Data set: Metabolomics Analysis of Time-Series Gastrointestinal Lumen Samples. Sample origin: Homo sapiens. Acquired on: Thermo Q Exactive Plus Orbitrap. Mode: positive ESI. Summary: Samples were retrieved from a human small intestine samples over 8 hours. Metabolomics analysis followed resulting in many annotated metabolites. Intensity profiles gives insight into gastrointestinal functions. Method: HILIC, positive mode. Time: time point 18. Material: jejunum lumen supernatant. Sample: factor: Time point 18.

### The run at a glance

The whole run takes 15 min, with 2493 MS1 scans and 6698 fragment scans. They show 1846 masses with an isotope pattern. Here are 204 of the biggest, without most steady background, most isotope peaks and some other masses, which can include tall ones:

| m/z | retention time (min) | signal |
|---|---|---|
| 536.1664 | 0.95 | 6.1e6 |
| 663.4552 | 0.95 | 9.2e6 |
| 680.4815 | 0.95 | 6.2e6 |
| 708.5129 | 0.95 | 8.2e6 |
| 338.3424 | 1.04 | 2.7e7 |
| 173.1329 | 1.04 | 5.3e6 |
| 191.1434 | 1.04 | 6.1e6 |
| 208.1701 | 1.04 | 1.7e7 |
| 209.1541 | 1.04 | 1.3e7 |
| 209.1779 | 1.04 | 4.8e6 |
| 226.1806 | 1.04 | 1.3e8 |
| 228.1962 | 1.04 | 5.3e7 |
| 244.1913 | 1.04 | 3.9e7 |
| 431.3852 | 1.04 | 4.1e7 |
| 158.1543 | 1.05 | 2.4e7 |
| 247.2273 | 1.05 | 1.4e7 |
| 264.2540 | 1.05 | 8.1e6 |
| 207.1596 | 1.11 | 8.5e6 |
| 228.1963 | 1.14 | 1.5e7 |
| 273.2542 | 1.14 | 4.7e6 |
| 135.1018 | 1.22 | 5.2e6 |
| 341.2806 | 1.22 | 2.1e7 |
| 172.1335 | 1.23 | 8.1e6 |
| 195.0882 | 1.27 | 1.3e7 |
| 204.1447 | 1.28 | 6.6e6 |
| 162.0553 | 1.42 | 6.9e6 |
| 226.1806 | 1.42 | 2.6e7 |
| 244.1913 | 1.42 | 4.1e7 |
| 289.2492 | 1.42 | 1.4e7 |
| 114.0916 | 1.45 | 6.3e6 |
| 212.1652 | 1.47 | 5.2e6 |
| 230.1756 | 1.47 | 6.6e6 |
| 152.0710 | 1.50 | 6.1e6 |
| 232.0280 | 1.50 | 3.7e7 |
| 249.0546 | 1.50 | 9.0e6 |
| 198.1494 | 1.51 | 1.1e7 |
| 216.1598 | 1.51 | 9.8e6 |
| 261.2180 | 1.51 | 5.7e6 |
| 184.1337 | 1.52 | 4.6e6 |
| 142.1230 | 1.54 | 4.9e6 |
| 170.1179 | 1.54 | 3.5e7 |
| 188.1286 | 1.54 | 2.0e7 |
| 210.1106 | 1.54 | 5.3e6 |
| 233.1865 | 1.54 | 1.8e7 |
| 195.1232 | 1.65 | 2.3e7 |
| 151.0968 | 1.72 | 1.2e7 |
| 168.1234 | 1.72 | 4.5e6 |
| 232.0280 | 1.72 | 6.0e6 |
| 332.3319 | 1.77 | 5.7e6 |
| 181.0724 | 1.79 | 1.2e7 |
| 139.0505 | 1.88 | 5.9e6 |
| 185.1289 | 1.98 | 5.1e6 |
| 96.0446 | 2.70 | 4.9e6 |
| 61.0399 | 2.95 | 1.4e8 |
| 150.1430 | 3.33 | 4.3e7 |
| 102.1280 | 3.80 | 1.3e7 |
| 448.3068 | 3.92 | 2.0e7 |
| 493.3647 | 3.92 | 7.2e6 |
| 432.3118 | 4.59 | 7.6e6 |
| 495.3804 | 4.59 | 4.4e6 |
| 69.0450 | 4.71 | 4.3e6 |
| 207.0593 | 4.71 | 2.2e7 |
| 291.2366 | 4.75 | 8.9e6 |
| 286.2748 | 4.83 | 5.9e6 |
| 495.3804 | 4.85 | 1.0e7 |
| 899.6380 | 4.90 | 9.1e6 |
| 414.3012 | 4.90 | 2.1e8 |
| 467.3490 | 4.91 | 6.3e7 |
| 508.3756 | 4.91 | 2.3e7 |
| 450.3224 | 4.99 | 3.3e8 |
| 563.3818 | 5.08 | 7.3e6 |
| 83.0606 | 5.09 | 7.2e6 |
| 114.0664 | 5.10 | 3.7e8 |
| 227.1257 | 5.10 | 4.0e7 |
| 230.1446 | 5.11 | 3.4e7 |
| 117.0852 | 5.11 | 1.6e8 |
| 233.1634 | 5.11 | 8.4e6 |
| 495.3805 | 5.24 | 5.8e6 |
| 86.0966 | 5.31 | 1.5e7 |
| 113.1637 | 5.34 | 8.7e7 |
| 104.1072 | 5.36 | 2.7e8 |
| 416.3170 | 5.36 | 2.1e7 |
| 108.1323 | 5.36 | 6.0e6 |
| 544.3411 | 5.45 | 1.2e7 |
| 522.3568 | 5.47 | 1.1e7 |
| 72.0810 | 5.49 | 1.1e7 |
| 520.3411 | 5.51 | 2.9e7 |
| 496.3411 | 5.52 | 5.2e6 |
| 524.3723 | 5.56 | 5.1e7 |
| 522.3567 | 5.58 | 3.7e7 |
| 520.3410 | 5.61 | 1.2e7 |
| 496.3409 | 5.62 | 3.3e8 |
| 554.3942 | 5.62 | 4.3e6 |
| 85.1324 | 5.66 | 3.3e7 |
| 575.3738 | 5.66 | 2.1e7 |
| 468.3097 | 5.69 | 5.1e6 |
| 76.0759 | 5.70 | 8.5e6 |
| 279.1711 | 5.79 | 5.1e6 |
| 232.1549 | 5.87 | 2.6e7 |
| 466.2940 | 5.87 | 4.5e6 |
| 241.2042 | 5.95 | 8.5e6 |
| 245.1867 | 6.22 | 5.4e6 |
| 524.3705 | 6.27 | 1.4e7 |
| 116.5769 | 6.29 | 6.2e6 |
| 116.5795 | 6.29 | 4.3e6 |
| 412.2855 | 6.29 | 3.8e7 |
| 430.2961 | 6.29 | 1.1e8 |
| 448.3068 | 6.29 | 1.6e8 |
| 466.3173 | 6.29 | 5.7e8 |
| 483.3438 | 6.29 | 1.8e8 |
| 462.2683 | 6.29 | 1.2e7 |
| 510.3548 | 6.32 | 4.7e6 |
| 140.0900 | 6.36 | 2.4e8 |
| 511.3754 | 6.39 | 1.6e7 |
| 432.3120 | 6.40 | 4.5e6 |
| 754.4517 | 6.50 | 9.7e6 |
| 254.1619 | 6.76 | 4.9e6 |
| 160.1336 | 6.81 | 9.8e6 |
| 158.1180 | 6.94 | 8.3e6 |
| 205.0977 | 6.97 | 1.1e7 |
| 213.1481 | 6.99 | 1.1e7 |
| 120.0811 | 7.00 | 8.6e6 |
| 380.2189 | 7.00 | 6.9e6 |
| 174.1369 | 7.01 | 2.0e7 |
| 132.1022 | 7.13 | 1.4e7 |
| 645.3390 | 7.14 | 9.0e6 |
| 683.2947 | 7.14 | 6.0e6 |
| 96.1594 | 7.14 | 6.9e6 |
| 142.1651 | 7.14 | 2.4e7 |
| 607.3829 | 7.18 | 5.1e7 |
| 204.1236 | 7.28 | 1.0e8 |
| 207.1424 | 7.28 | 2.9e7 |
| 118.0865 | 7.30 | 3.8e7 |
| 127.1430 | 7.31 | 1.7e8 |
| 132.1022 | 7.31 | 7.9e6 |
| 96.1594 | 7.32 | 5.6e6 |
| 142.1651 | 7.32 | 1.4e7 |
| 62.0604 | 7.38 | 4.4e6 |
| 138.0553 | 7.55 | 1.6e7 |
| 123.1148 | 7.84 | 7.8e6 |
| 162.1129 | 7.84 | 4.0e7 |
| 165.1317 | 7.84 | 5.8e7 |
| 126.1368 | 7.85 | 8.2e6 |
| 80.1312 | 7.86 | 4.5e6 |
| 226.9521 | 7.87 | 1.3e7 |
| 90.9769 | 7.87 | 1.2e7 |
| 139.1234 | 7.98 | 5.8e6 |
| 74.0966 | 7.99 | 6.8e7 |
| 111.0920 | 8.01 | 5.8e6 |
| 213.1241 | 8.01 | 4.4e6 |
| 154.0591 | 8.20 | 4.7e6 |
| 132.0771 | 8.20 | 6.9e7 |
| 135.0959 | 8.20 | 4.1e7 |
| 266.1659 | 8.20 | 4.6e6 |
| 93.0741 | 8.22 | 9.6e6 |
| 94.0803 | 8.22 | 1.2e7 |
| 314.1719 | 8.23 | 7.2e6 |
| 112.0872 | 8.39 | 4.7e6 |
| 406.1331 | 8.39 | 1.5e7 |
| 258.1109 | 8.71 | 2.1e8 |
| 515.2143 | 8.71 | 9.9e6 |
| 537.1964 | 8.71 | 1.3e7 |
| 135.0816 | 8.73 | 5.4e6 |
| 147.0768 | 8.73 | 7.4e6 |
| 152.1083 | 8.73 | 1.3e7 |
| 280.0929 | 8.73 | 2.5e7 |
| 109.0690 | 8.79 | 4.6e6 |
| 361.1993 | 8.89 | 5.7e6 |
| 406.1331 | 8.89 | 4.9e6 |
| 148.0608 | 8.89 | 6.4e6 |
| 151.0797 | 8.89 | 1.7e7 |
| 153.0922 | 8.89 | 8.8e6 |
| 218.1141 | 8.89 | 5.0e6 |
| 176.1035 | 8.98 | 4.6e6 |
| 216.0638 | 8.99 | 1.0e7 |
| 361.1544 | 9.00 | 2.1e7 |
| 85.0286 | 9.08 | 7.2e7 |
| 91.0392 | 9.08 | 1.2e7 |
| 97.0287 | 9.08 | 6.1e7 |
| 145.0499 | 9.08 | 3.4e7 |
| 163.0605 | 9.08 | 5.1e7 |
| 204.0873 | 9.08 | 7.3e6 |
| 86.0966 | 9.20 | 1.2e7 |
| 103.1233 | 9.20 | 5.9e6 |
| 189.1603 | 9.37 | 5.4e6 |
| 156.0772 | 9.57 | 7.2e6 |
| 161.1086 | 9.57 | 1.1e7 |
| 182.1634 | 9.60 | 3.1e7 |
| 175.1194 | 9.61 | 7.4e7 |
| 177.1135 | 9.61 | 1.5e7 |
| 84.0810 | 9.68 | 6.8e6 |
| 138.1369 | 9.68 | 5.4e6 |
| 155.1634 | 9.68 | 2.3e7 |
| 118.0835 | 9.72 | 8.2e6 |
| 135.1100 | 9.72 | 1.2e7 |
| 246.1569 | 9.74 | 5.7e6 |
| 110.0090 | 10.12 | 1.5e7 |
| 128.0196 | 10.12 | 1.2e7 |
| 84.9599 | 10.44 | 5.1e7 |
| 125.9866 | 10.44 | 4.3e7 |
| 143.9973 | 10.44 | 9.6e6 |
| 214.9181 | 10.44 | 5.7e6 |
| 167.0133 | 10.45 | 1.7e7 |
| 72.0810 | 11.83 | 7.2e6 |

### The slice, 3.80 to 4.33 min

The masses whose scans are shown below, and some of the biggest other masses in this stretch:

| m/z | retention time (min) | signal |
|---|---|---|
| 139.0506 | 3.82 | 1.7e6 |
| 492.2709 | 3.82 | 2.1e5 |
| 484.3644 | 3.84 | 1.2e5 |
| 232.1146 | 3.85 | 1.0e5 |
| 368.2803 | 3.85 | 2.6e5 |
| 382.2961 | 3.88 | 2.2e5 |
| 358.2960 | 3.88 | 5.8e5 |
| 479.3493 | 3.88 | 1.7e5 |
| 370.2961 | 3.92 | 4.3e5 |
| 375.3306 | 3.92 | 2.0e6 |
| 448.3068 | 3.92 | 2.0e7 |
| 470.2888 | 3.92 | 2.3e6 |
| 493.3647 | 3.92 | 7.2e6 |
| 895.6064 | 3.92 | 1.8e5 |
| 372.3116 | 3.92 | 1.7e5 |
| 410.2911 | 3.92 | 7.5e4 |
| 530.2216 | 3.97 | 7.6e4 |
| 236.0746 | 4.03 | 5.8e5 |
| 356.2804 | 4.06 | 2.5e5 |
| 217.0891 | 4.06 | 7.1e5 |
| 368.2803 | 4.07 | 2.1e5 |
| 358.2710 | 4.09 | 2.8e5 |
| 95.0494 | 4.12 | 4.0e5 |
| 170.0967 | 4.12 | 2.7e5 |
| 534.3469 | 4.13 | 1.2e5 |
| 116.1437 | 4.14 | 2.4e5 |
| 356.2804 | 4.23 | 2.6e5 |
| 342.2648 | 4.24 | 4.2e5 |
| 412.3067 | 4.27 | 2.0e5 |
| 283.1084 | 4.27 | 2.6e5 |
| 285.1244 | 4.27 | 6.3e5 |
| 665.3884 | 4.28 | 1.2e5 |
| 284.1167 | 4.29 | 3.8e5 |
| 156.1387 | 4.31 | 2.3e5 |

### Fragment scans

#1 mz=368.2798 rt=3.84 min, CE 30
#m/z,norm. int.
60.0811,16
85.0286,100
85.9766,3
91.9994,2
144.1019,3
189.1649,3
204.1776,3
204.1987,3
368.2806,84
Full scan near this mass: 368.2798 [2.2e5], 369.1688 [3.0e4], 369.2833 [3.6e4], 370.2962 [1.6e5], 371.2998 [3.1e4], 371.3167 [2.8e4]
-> Ion formula C21H38NO4+; adduct and structure open. Estimated probability 0.99.
Peak assignments:
m/z 60.0811 C3H10N+
m/z 85.0286 C4H5O2+
m/z 368.2806 C21H38NO4+ (precursor)

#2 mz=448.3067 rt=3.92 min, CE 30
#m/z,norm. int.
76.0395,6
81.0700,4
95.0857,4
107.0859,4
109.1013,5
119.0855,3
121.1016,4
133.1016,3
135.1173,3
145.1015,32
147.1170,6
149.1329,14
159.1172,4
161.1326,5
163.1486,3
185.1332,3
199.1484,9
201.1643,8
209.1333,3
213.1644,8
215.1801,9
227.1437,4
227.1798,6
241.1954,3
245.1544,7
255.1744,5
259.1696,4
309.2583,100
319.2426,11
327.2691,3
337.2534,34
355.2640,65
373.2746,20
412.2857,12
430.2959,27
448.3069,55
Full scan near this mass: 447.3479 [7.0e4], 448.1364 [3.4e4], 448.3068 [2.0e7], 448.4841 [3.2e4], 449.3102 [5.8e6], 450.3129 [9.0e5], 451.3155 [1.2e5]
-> Ion formula C26H42NO5+; adduct and structure open. Estimated probability 1.00.
Peak assignments:
m/z 76.0395 C2H6NO2+
m/z 81.0700 C6H9+
m/z 95.0857 C7H11+
m/z 107.0859 C8H11+
m/z 109.1013 C8H13+
m/z 145.1015 C11H13+
m/z 147.1170 C11H15+
m/z 149.1329 C11H17+
m/z 159.1172 C12H15+
m/z 161.1326 C12H17+
m/z 199.1484 C15H19+
m/z 201.1643 C15H21+
m/z 213.1644 C16H21+
m/z 215.1801 C16H23+
m/z 227.1437 C16H19O+
m/z 227.1798 C17H23+
m/z 245.1544 C16H21O2+
m/z 255.1744 C18H23O+
m/z 309.2583 C23H33+
m/z 319.2426 C24H31+
m/z 337.2534 C24H33O+
m/z 355.2640 C24H35O2+ (C2H7NO3 lost)
m/z 373.2746 C24H37O3+ (C2H5NO2 lost)
m/z 412.2857 C26H38NO3+ (2 H2O lost)
m/z 430.2959 C26H40NO4+ (H2O lost)
m/z 448.3069 C26H42NO5+ (precursor)

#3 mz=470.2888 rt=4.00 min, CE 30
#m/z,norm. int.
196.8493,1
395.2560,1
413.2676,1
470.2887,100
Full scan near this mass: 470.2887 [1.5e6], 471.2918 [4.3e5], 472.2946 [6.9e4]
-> Appears at about the same time as scan 2, and the two masses fit one molecule, C26H41NO5, as [M+H]+ there and [M+Na]+ here. So this ion is probably C26H41NNaO5+.
Peak assignments:
m/z 395.2560 C24H36NaO3+ (C2H5NO2 lost)
m/z 413.2676 C24H38NaO4+ (C2H3NO lost)
m/z 470.2887 C26H41NNaO5+ (precursor)
Structure candidates for C26H41NO5 [M+Na]+, most likely first:
0.08 CC(CCC(=O)NCC(=O)O)C1CCC2C3CCC4CC(O)CCC4(C)C3CC(=O)C12C (in silico)
0.03 7-oxo-glycolithocholate, CC(CCC(=O)NCC(=O)O)C1CCC2C3C(=O)CC4CC(O)CCC4(C)C3CCC12C
0.89 other

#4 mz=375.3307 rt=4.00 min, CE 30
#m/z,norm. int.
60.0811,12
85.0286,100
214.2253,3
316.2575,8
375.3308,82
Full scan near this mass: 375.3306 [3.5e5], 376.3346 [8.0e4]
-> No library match. Formula: undetermined. By mass alone: 85.0286 C4H5O2+, 60.0811 C3H10N+. Often a marker: 85.0286 (the acylcarnitine marker); isomers are possible.

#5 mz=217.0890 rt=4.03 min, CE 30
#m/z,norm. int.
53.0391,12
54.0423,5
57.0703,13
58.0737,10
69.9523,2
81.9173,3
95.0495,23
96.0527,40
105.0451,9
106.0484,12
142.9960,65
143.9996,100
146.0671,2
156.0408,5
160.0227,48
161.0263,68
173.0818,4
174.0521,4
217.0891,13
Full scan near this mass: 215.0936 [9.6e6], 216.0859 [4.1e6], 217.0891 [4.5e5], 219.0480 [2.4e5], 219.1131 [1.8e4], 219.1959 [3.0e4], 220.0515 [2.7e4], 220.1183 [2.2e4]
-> Probably not a sample metabolite as such: magnesium adduct ion, MgC4H16N3O4Na+. Estimated probability 0.55.

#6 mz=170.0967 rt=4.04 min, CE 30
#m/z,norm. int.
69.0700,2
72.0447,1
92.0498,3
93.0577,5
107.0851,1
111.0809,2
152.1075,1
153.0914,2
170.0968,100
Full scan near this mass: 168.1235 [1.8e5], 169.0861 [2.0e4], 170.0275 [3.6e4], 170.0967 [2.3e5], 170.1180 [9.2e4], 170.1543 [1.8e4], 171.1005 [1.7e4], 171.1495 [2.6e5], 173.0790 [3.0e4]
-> Ion formula C12H12N+; adduct and structure open.

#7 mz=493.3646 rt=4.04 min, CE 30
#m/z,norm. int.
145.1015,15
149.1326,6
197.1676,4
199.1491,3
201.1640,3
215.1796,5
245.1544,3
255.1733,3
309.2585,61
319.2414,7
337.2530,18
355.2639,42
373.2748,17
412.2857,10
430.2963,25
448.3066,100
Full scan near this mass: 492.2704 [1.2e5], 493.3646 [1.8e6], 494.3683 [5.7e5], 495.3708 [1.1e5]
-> C28H49N2O5+; most likely C28H45NO5 as [M+NH4]+. No structure assigned. Estimated probability 0.81.
Peak assignments:
m/z 145.1015 C11H13+
m/z 149.1326 C11H17+
m/z 215.1796 C16H23+
m/z 373.2748 C24H37O3+
m/z 412.2857 C26H38NO3+
m/z 430.2963 C26H40NO4+
m/z 448.3066 C26H42NO5+ (C2H7N lost)

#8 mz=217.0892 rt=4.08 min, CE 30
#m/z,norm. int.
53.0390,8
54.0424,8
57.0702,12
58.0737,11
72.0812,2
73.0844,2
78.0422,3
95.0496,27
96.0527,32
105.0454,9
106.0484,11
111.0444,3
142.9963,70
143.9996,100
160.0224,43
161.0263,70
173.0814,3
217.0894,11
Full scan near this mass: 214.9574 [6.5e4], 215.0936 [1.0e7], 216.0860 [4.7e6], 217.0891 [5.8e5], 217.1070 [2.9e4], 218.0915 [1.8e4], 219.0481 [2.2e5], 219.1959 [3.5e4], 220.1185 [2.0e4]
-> Probably not a sample metabolite as such: magnesium adduct ion, MgC4H16N3O4Na+. Estimated probability 0.55.

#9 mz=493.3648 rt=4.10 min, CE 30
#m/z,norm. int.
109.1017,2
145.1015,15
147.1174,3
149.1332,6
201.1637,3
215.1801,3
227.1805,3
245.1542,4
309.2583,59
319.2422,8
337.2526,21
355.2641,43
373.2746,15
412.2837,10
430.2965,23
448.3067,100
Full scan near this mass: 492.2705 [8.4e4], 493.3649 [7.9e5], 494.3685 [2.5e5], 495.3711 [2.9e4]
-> C28H49N2O5+; most likely C28H45NO5 as [M+NH4]+. No structure assigned. Estimated probability 0.81.
Peak assignments:
m/z 145.1015 C11H13+
m/z 149.1332 C11H17+
m/z 373.2746 C24H37O3+
m/z 430.2965 C26H40NO4+
m/z 448.3067 C26H42NO5+ (C2H7N lost)

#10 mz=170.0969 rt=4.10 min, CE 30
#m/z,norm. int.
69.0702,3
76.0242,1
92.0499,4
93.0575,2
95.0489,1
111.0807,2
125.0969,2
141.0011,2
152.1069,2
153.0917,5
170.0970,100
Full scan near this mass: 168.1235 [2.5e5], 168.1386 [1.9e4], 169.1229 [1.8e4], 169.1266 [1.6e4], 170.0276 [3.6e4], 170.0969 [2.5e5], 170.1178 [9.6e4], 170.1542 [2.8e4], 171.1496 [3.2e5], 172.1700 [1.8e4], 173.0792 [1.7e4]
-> Ion formula C12H12N+; adduct and structure open.

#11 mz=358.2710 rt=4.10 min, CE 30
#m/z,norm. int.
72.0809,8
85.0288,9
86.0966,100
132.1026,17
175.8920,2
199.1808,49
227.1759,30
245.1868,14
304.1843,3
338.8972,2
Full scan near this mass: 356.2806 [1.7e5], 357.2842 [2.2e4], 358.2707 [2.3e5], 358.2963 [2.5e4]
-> C18H36N3O4+; most likely C18H35N3O4 as [M+H]+. No structure assigned. Estimated probability 0.98.
Peak assignments:
m/z 72.0809 C4H10N+
m/z 85.0288 C4H5O2+
m/z 86.0966 C5H12N+
m/z 132.1026 C6H14NO2+
m/z 199.1808 C11H23N2O+
m/z 227.1759 C12H23N2O2+
m/z 245.1868 C12H25N2O3+
Structure candidates for C18H35N3O4 [M+H]+, most likely first:
0.15 Leu-leu-leu, CC(C)CC(N)C(=O)NC(CC(C)C)C(=O)NC(CC(C)C)C(=O)O
0.04 Ile-Ile-Ile, CCC(C)C(N)C(=O)NC(C(=O)NC(C(=O)O)C(C)CC)C(C)CC
0.81 other

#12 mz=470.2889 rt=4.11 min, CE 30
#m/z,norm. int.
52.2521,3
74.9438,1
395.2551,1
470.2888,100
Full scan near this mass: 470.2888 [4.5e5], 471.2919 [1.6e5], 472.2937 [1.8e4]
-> Appears at about the same time as scan 2, and together they fit one molecule, C26H41NO5, as [M+H]+ there and [M+Na]+ here. The ion is then C26H41NNaO5+.

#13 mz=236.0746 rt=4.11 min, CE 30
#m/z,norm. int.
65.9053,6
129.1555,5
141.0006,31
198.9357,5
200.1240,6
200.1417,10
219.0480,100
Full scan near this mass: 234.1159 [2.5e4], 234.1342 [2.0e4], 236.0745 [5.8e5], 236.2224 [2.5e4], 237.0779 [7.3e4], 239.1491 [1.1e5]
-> Tentative composition C12H14NO2S+. Estimated probability 0.72.
Peak assignments:
m/z 141.0006 C6H5O2S+ (C6H9N lost)
m/z 219.0480 C12H11O2S+ (NH3 lost)

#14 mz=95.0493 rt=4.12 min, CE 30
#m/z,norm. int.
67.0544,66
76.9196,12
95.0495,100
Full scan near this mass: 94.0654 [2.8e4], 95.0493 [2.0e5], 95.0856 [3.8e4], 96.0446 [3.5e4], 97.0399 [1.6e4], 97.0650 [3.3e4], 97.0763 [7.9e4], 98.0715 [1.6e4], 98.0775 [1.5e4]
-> Ion formula C6H7O+; adduct and structure open. A better scan would help confirm this. Estimated probability 0.94.
Peak assignments:
m/z 67.0544 C5H7+ (CO lost)
m/z 95.0495 C6H7O+ (precursor)

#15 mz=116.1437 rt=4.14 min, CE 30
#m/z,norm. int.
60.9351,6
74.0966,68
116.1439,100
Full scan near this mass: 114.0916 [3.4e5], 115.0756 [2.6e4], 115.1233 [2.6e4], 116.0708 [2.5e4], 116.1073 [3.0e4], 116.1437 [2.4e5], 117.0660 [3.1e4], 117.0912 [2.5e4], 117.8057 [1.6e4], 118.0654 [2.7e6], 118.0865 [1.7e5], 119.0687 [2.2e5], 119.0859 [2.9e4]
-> C7H18N+; most likely C7H17N as [M+H]+. No structure assigned. A better scan would help confirm this. Estimated probability 0.87.
Peak assignments:
m/z 74.0966 C4H12N+ (C3H6 lost)
m/z 116.1439 C7H18N+ (precursor)

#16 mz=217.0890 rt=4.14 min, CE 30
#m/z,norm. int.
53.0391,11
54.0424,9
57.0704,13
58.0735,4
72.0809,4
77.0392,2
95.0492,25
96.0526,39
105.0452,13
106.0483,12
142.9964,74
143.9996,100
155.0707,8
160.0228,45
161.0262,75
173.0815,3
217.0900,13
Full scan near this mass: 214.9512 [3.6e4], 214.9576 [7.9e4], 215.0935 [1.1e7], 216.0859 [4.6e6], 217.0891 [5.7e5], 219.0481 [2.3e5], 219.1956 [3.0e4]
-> Probably not a sample metabolite as such: magnesium adduct ion, MgC4H16N3O4Na+. Estimated probability 0.55.

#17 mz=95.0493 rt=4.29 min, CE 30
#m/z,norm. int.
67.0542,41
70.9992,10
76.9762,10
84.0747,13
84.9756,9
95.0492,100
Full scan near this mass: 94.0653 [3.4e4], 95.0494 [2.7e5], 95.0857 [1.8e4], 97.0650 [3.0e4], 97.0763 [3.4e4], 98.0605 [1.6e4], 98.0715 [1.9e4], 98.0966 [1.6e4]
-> Tentative composition C6H7O+.

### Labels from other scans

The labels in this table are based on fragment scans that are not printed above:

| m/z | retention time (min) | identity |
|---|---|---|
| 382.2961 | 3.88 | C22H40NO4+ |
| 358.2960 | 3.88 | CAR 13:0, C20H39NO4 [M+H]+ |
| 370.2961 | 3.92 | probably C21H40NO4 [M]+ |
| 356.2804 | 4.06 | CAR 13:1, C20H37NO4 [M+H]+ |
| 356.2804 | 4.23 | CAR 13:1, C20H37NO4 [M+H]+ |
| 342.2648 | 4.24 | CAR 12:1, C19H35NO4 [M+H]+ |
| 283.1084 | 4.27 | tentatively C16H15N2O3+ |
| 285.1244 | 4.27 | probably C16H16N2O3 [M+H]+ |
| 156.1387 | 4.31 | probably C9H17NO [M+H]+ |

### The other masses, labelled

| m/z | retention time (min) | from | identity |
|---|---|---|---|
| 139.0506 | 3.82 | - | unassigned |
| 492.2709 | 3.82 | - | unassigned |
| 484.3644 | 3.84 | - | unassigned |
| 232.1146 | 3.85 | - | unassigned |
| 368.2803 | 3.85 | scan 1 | C21H38NO4+ |
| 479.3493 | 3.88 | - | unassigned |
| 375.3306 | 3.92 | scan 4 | unassigned |
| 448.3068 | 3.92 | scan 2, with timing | probably [M+H]+ of the molecule that gives 470.2888 (C26H41NO5) |
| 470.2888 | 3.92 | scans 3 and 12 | probably C26H41NO5 [M+Na]+ |
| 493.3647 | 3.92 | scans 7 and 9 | probably C28H45NO5 [M+NH4]+ |
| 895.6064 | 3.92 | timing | probably [2M+H]+ of the molecule that gives 470.2888 (C26H41NO5) |
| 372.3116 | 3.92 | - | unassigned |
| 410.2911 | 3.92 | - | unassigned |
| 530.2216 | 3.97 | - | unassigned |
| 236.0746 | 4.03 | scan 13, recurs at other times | tentatively C12H14NO2S+ (perhaps background, or a peak's tail) |
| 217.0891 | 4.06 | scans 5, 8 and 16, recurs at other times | probably a magnesium adduct ion (perhaps background, or a peak's tail) |
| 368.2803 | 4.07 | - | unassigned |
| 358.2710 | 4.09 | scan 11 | probably C18H35N3O4 [M+H]+ |
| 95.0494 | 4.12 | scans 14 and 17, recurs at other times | probably C6H7O+ (perhaps background, or a peak's tail) |
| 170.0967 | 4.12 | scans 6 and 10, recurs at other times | probably C12H12N+ (perhaps background, or a peak's tail) |
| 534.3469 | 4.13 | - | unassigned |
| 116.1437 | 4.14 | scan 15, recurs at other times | probably C7H17N [M+H]+ (perhaps background, or a peak's tail) |
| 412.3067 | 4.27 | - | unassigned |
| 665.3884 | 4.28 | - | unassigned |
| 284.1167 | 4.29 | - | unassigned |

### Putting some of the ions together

- At 3.92 min, 3 masses probably come from one molecule, C26H41NO5: 470.2888 [M+Na]+, 448.3068 [M+H]+ and 895.6064 [2M+H]+.